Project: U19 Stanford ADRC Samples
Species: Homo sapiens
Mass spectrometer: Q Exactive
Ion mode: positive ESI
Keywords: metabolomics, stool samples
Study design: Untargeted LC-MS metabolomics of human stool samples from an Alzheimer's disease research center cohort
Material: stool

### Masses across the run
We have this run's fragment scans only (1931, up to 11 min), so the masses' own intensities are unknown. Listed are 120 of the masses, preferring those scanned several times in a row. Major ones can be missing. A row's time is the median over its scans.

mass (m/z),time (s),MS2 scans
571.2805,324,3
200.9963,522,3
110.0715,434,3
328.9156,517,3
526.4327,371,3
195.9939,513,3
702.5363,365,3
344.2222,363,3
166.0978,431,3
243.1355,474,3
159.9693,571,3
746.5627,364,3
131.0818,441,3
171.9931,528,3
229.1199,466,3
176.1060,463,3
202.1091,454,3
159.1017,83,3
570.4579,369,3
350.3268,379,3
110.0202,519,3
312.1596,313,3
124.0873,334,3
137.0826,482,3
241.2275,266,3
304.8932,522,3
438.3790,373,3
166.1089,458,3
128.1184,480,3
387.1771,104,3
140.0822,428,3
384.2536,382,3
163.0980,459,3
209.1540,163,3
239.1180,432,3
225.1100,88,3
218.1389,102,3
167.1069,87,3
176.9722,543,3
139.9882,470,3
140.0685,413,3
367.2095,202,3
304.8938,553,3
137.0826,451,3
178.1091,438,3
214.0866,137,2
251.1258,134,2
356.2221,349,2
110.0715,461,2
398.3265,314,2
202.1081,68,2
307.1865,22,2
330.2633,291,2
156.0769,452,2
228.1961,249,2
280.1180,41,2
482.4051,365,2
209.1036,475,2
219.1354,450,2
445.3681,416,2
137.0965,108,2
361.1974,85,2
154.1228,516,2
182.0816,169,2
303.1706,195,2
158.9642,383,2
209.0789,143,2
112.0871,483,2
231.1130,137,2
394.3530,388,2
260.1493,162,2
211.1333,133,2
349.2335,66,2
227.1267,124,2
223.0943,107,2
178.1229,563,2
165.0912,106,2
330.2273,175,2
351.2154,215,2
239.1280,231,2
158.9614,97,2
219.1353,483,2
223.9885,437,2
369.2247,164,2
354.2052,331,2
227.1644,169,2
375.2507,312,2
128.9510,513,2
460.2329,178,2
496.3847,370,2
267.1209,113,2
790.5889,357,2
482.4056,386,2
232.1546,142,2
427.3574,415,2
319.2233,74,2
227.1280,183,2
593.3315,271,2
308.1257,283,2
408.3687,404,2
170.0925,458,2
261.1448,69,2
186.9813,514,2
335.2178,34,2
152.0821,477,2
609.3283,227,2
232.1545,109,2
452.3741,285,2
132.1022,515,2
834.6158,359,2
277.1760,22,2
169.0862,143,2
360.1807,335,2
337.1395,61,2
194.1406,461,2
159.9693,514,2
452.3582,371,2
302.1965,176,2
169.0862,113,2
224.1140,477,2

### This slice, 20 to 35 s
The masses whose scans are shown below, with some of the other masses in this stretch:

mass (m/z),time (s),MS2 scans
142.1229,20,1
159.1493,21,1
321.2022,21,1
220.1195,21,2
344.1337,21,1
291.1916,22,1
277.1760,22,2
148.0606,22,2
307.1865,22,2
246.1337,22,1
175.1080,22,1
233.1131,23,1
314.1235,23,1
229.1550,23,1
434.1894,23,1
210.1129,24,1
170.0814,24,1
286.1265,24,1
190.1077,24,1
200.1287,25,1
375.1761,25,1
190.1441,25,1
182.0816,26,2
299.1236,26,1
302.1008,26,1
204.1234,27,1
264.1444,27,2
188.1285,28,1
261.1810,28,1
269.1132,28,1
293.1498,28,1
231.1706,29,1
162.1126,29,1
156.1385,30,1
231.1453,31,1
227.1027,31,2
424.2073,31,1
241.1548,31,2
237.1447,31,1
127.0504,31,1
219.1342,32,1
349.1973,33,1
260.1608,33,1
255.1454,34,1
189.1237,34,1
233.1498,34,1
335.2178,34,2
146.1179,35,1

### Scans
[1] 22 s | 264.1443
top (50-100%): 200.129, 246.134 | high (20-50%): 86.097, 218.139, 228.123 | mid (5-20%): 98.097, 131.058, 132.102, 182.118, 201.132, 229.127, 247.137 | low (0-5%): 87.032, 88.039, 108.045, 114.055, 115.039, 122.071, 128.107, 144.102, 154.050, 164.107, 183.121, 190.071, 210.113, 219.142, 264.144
Assigned ions: 246.134 C11H20NO5+, 200.129 C10H18NO3+. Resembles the [M+H]+ spectrum of a known compound (CC(C)CC(NC(C=O)C(O)C(O)C(O)CO)C(=O)O, m/z 294.1547); the precursor differs by -CH2O. 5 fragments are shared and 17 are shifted. Likely C11H21NO6, observed as [M+H]+. The link is tentative.

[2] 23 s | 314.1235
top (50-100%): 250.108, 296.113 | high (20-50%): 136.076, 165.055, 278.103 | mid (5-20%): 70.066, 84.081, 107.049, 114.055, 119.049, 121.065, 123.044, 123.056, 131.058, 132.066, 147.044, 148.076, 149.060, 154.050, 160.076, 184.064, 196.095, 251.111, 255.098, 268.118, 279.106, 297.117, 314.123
Assigned product ions: 296.113 C14H18NO6+, 278.103 C14H16NO5+, 250.108 C13H16NO4+. C14H20NO7+; most likely C14H19NO7 as [M+H]+. No structure assigned. Confidence 0.99. Likely class: Carboxylic acids and derivatives.
Candidates for C14H19NO7 [M+H]+, with the chance of each:
  O=C(O)C(Cc1ccc(O)cc1)NCC1(O)OCC(O)C1O (in silico) (13%)
  O=C(O)C(Cc1ccc(O)cc1)NCC(=O)C(O)C(O)CO (in silico) (6%)
  something else (81%)

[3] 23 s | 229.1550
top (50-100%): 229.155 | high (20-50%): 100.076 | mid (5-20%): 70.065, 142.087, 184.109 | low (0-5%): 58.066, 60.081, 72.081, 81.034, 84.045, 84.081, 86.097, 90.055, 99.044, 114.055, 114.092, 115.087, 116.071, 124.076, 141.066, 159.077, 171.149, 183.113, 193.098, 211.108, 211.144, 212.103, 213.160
Fragment formulas: 142.087 C7H12NO2+, 100.076 C5H10NO+, 70.065 C4H8N+. Tentative composition C11H21N2O3+. Confidence 0.58.

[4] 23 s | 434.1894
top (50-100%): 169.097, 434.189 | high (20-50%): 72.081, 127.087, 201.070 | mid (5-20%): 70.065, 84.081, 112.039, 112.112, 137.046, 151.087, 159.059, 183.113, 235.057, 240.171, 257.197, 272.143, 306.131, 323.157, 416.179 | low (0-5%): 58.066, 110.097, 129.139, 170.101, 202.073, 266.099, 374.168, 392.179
Mass differences fit H2O to 416.179. Peaks explained: 169.097 C8H13N2O2+, 127.087 C6H11N2O+, 72.081 C4H10N+. C17H32N5O4S2+; most likely C17H31N5O4S2 as [M+H]+. No structure assigned. Confidence 0.87. Likely class: Carboxylic acids and derivatives.

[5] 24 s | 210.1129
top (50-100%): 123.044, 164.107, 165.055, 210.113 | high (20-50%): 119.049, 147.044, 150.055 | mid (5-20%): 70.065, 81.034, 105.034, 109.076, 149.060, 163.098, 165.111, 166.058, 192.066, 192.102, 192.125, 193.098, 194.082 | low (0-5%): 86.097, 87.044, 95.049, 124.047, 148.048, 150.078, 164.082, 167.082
Peaks explained: 165.055 C9H9O3+, 164.107 C10H14NO+, 150.055 C8H8NO2+, 147.044 C9H7O2+, 123.044 C7H7O2+, 119.049 C8H7O+. C11H16NO3+; most likely C11H15NO3 as [M+H]+. No structure assigned. Confidence 0.97. Likely class: Carboxylic acids and derivatives.
Candidates for C11H15NO3 [M+H]+, with the chance of each:
  CN(C)C(Cc1ccc(O)cc1)C(=O)O (12%)
  something else (88%)

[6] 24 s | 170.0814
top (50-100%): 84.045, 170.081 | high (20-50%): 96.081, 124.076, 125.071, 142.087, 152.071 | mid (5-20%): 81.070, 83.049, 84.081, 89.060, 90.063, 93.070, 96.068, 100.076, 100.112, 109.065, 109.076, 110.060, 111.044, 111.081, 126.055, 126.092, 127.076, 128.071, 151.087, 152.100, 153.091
Fragments: 152.071 C8H10NO2+, 142.087 C7H12NO2+, 124.076 C7H10NO+, 96.081 C6H10N+, 84.045 C4H6NO+, 83.049 C5H7O+. Ion formula C8H12NO3+; adduct and structure open. Confidence 0.99.

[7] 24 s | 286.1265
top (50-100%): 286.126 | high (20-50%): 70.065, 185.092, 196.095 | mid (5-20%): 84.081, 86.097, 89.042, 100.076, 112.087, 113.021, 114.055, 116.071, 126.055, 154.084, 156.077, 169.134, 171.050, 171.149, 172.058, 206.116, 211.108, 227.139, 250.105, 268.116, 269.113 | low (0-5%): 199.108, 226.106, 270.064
Appears at about the same time as scan 1, and the two masses fit one molecule, C11H21NO6, as [M+H]+ there and [M+Na]+ here. So this ion is probably C11H21NNaO6+.

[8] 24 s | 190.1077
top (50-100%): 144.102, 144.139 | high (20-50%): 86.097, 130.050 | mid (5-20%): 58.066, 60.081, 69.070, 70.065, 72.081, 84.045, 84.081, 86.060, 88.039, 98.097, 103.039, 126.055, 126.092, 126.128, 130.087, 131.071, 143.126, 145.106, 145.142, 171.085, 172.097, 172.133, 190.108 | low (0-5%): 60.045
Mass differences fit CH2O2 to 144.102, C5H8O4 to 58.066. Ion formula C8H16NO4+; adduct and structure open. Confidence 0.98. Likely class: Carboxylic acids and derivatives. A better scan would help confirm this.

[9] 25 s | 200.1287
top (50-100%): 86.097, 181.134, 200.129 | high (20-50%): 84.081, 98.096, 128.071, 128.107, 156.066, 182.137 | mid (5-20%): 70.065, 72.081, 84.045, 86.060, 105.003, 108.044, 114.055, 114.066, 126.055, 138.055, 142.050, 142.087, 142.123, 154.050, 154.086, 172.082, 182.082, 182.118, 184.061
Mass differences fit H2O to 182.118, C2H6O to 154.086. Assigned ions: 156.066 C7H10NO3+, 128.107 C7H14NO+, 128.071 C6H10NO2+, 98.096 C6H12N+, 86.097 C5H12N+, 84.081 C5H10N+. Ion formula C10H18NO3+; adduct and structure open. Confidence 0.99.

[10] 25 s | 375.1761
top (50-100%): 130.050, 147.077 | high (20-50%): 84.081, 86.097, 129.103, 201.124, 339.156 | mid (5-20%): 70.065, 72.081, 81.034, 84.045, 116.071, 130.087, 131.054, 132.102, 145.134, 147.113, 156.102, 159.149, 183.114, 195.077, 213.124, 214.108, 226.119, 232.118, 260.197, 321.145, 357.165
Mass differences fit H2O to 357.165, 2 H2O to 339.156, C6H10O5 to 213.124. Tentative composition C16H27N2O8+. Confidence 0.83. Likely class: Carboxylic acids and derivatives.

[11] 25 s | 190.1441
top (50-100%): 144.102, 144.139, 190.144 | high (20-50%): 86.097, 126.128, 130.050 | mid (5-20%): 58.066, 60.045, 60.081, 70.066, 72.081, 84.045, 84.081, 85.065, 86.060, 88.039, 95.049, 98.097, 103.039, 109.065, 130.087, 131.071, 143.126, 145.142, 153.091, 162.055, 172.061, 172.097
Peaks explained: 144.139 C8H18NO+, 144.102 C7H14NO2+, 126.128 C8H16N+, 95.049 C6H7O+, 88.039 C3H6NO2+, 86.097 C5H12N+. C9H20NO3+; most likely C9H19NO3 as [M+H]+. No structure assigned. Confidence 0.97. Likely class: Carboxylic acids and derivatives.
Candidates for C9H19NO3 [M+H]+, with the chance of each:
  CCC(C)C(NC(C)CO)C(=O)O (10%)
  something else (90%)

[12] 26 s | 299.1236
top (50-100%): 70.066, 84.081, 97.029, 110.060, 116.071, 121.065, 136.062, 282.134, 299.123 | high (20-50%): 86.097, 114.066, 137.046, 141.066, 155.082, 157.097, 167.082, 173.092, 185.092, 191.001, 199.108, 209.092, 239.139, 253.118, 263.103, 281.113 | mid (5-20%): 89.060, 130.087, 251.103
C13H19N2O6+; most likely C13H18N2O6 as [M+H]+. No structure assigned. Confidence 0.78.

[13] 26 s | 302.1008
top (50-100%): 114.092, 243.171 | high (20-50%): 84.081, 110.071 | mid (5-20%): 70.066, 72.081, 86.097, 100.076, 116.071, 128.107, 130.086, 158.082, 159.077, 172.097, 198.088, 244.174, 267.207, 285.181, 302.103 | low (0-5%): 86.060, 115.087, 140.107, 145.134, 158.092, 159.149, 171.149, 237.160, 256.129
Appears at about the same time as scan 1, and the two masses fit one molecule, C11H21NO6, as [M+H]+ there and [M+K]+ here. So this ion is probably C11H21KNO6+.

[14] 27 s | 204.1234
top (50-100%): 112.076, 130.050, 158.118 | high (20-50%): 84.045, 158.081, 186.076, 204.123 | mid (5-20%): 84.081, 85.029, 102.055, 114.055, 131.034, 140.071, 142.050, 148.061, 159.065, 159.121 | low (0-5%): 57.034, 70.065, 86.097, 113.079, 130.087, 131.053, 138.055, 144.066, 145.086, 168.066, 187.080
Fragments: 158.118 C8H16NO2+, 130.050 C5H8NO3+, 112.076 C6H10NO+. Ion formula C9H18NO4+; adduct and structure open. Confidence 1.00. Likely class: Carboxylic acids and derivatives.

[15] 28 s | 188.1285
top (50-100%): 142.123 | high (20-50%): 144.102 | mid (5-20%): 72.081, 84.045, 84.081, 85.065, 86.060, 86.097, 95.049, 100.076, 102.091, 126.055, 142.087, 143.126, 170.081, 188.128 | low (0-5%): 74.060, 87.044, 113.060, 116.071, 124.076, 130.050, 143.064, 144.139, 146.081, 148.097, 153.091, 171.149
Fragments: 144.102 C7H14NO2+, 142.123 C8H16NO+, 102.091 C5H12NO+, 86.060 C4H8NO+. C9H18NO3+; most likely C9H17NO3 as [M+H]+. No structure assigned. Confidence 0.93.

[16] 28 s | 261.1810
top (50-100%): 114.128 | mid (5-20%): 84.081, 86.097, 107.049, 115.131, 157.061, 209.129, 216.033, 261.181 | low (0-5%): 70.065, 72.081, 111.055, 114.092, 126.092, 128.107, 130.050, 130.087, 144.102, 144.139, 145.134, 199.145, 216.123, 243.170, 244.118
Peaks explained: 209.129 C11H17N2O2+, 145.134 C7H17N2O+, 114.128 C7H16N+, 107.049 C7H7O+, 86.097 C5H12N+, 84.081 C5H10N+. C12H25N2O4+; most likely C12H24N2O4 as [M+H]+. No structure assigned. Confidence 0.78. Likely class: Carboxylic acids and derivatives.

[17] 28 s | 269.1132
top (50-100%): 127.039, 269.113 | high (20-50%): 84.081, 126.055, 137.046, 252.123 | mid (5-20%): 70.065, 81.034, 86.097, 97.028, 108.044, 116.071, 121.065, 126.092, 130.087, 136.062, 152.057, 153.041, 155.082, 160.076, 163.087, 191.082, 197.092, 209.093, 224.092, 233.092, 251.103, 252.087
Mass differences fit H2O to 251.103, C2H4O2 to 209.093. Fragment formulas: 209.093 C10H13N2O3+, 191.082 C10H11N2O2+, 127.039 C6H7O3+, 126.055 C6H8NO2+, 121.065 C8H9O+, 84.081 C5H10N+. Tentative composition C12H17N2O5+. Confidence 0.71.

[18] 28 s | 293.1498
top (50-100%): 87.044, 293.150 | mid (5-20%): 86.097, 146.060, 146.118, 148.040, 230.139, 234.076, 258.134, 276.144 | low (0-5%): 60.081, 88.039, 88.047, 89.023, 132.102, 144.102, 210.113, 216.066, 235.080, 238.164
Mass differences fit C3H9N to 234.076. Assigned ions: 234.076 C12H12NO4+, 148.040 C8H6NO2+, 87.044 C4H7O2+. C15H21N2O4+; most likely C15H21N2O4 as [M]+. No structure assigned. Confidence 0.84.
Candidates for C15H21N2O4 [M]+, with the chance of each:
  C[N+](C)(C)CCOC(=O)CC1(O)C(=O)Nc2ccccc21 (in silico) (23%)
  something else (77%)

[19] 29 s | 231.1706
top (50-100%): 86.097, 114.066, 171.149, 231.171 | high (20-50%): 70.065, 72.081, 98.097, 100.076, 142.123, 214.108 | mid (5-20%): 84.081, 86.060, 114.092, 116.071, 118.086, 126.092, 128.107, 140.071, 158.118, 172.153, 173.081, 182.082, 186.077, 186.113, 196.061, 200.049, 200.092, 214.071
Mass differences fit C2H7N to 186.113, C2H4O2 to 171.149. Fragments: 171.149 C9H19N2O+, 86.097 C5H12N+. C11H23N2O3+; most likely C11H22N2O3 as [M+H]+. No structure assigned. Confidence 0.88. Likely class: Carboxylic acids and derivatives.

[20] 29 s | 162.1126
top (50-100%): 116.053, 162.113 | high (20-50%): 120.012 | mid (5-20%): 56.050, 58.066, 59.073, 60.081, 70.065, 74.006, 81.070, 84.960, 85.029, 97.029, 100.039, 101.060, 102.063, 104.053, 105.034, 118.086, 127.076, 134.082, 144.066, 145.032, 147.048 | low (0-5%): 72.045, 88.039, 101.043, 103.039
Assigned ions: 118.086 C5H12NO2+, 85.029 C4H5O2+. Tentative composition C7H16NO3+.

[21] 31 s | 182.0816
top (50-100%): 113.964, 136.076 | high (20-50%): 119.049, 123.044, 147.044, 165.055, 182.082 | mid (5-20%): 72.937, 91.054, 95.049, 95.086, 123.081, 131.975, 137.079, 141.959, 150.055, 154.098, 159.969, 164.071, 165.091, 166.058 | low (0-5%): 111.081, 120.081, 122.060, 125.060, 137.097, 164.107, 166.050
Assigned ions: 165.055 C9H9O3+, 164.071 C9H10NO2+, 147.044 C9H7O2+, 136.076 C8H10NO+, 123.044 C7H7O2+, 119.049 C8H7O+. [M+H]+ of C9H11NO3: Tyrosine, NC(Cc1ccc(O)cc1)C(=O)O. Confidence 0.92. Likely class: Carboxylic acids and derivatives.
Candidates for C9H11NO3 [M+H]+, with the chance of each:
  Tyrosine, NC(Cc1ccc(O)cc1)C(=O)O (92%)
  something else (8%)

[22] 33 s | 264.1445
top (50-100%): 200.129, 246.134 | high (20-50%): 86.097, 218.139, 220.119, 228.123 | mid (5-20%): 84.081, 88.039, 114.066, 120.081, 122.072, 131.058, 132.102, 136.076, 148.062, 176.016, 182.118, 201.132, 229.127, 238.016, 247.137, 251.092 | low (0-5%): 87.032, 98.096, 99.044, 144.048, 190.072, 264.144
Assigned ions: 246.134 C11H20NO5+, 200.129 C10H18NO3+. C11H22NO6+; most likely C11H21NO6 as [M+H]+. No structure assigned. Confidence 0.96. Likely class: Carboxylic acids and derivatives.
Candidates for C11H21NO6 [M+H]+, with the chance of each:
  CC(C)CC(NCC(=O)C(O)C(O)CO)C(=O)O (19%)
  CC(C)CC(NCC1(O)OCC(O)C1O)C(=O)O (in silico) (6%)
  something else (75%)

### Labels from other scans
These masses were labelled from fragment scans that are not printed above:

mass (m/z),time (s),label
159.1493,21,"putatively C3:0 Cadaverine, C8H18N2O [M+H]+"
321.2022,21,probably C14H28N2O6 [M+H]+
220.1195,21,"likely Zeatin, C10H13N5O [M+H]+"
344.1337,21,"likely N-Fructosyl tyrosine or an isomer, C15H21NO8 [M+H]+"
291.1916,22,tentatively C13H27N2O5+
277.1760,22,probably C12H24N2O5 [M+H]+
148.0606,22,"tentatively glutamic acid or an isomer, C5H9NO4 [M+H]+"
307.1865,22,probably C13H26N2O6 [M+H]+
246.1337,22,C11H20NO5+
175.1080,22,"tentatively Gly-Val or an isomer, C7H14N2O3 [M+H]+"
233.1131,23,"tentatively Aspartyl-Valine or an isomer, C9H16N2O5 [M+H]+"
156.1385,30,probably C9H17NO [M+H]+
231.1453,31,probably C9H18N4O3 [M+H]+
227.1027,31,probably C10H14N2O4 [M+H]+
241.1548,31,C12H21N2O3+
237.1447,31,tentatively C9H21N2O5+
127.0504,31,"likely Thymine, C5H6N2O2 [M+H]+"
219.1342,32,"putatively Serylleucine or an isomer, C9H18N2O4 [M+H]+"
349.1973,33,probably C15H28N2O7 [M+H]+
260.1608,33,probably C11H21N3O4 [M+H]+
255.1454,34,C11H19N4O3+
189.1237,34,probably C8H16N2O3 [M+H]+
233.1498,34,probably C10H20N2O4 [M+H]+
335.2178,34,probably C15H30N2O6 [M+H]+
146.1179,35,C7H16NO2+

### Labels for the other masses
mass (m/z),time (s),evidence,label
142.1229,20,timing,probably [M+H-NH3]+ of the molecule that gives 159.1493 (putatively C3:0 Cadaverine)
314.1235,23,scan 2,probably C14H19NO7 [M+H]+
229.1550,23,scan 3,tentatively C11H21N2O3+
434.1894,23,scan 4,probably C17H31N5O4S2 [M+H]+
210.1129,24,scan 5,probably C11H15NO3 [M+H]+
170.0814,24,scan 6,C8H12NO3+
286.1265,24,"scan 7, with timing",probably [M+Na]+ of the molecule that gives 264.1444 (C11H21NO6)
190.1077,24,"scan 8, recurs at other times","probably C8H16NO4+ (perhaps background, or a peak's tail)"
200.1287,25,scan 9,C10H18NO3+
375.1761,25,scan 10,tentatively C16H27N2O8+
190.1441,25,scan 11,probably C9H19NO3 [M+H]+
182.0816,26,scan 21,"Tyrosine, C9H11NO3 [M+H]+"
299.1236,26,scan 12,probably C13H18N2O6 [M+H]+
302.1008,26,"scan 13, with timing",probably [M+K]+ of the molecule that gives 264.1444 (C11H21NO6)
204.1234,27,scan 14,C9H18NO4+
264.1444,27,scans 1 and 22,probably C11H21NO6 [M+H]+
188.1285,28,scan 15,probably C9H17NO3 [M+H]+
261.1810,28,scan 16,probably C12H24N2O4 [M+H]+
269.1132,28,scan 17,tentatively C12H17N2O5+
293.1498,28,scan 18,probably C15H21N2O4 [M]+
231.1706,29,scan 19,probably C11H22N2O3 [M+H]+
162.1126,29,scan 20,tentatively C7H16NO3+
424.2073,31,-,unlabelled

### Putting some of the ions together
- At 21 s, 2 masses probably come from one molecule, putatively C3:0 Cadaverine (C8H18N2O): 159.1493 [M+H]+ and 142.1229 [M+H-NH3]+.
- At 27 s, 3 masses probably come from one molecule, C11H21NO6: 264.1444 [M+H]+, 286.1265 [M+Na]+ and 302.1008 [M+K]+.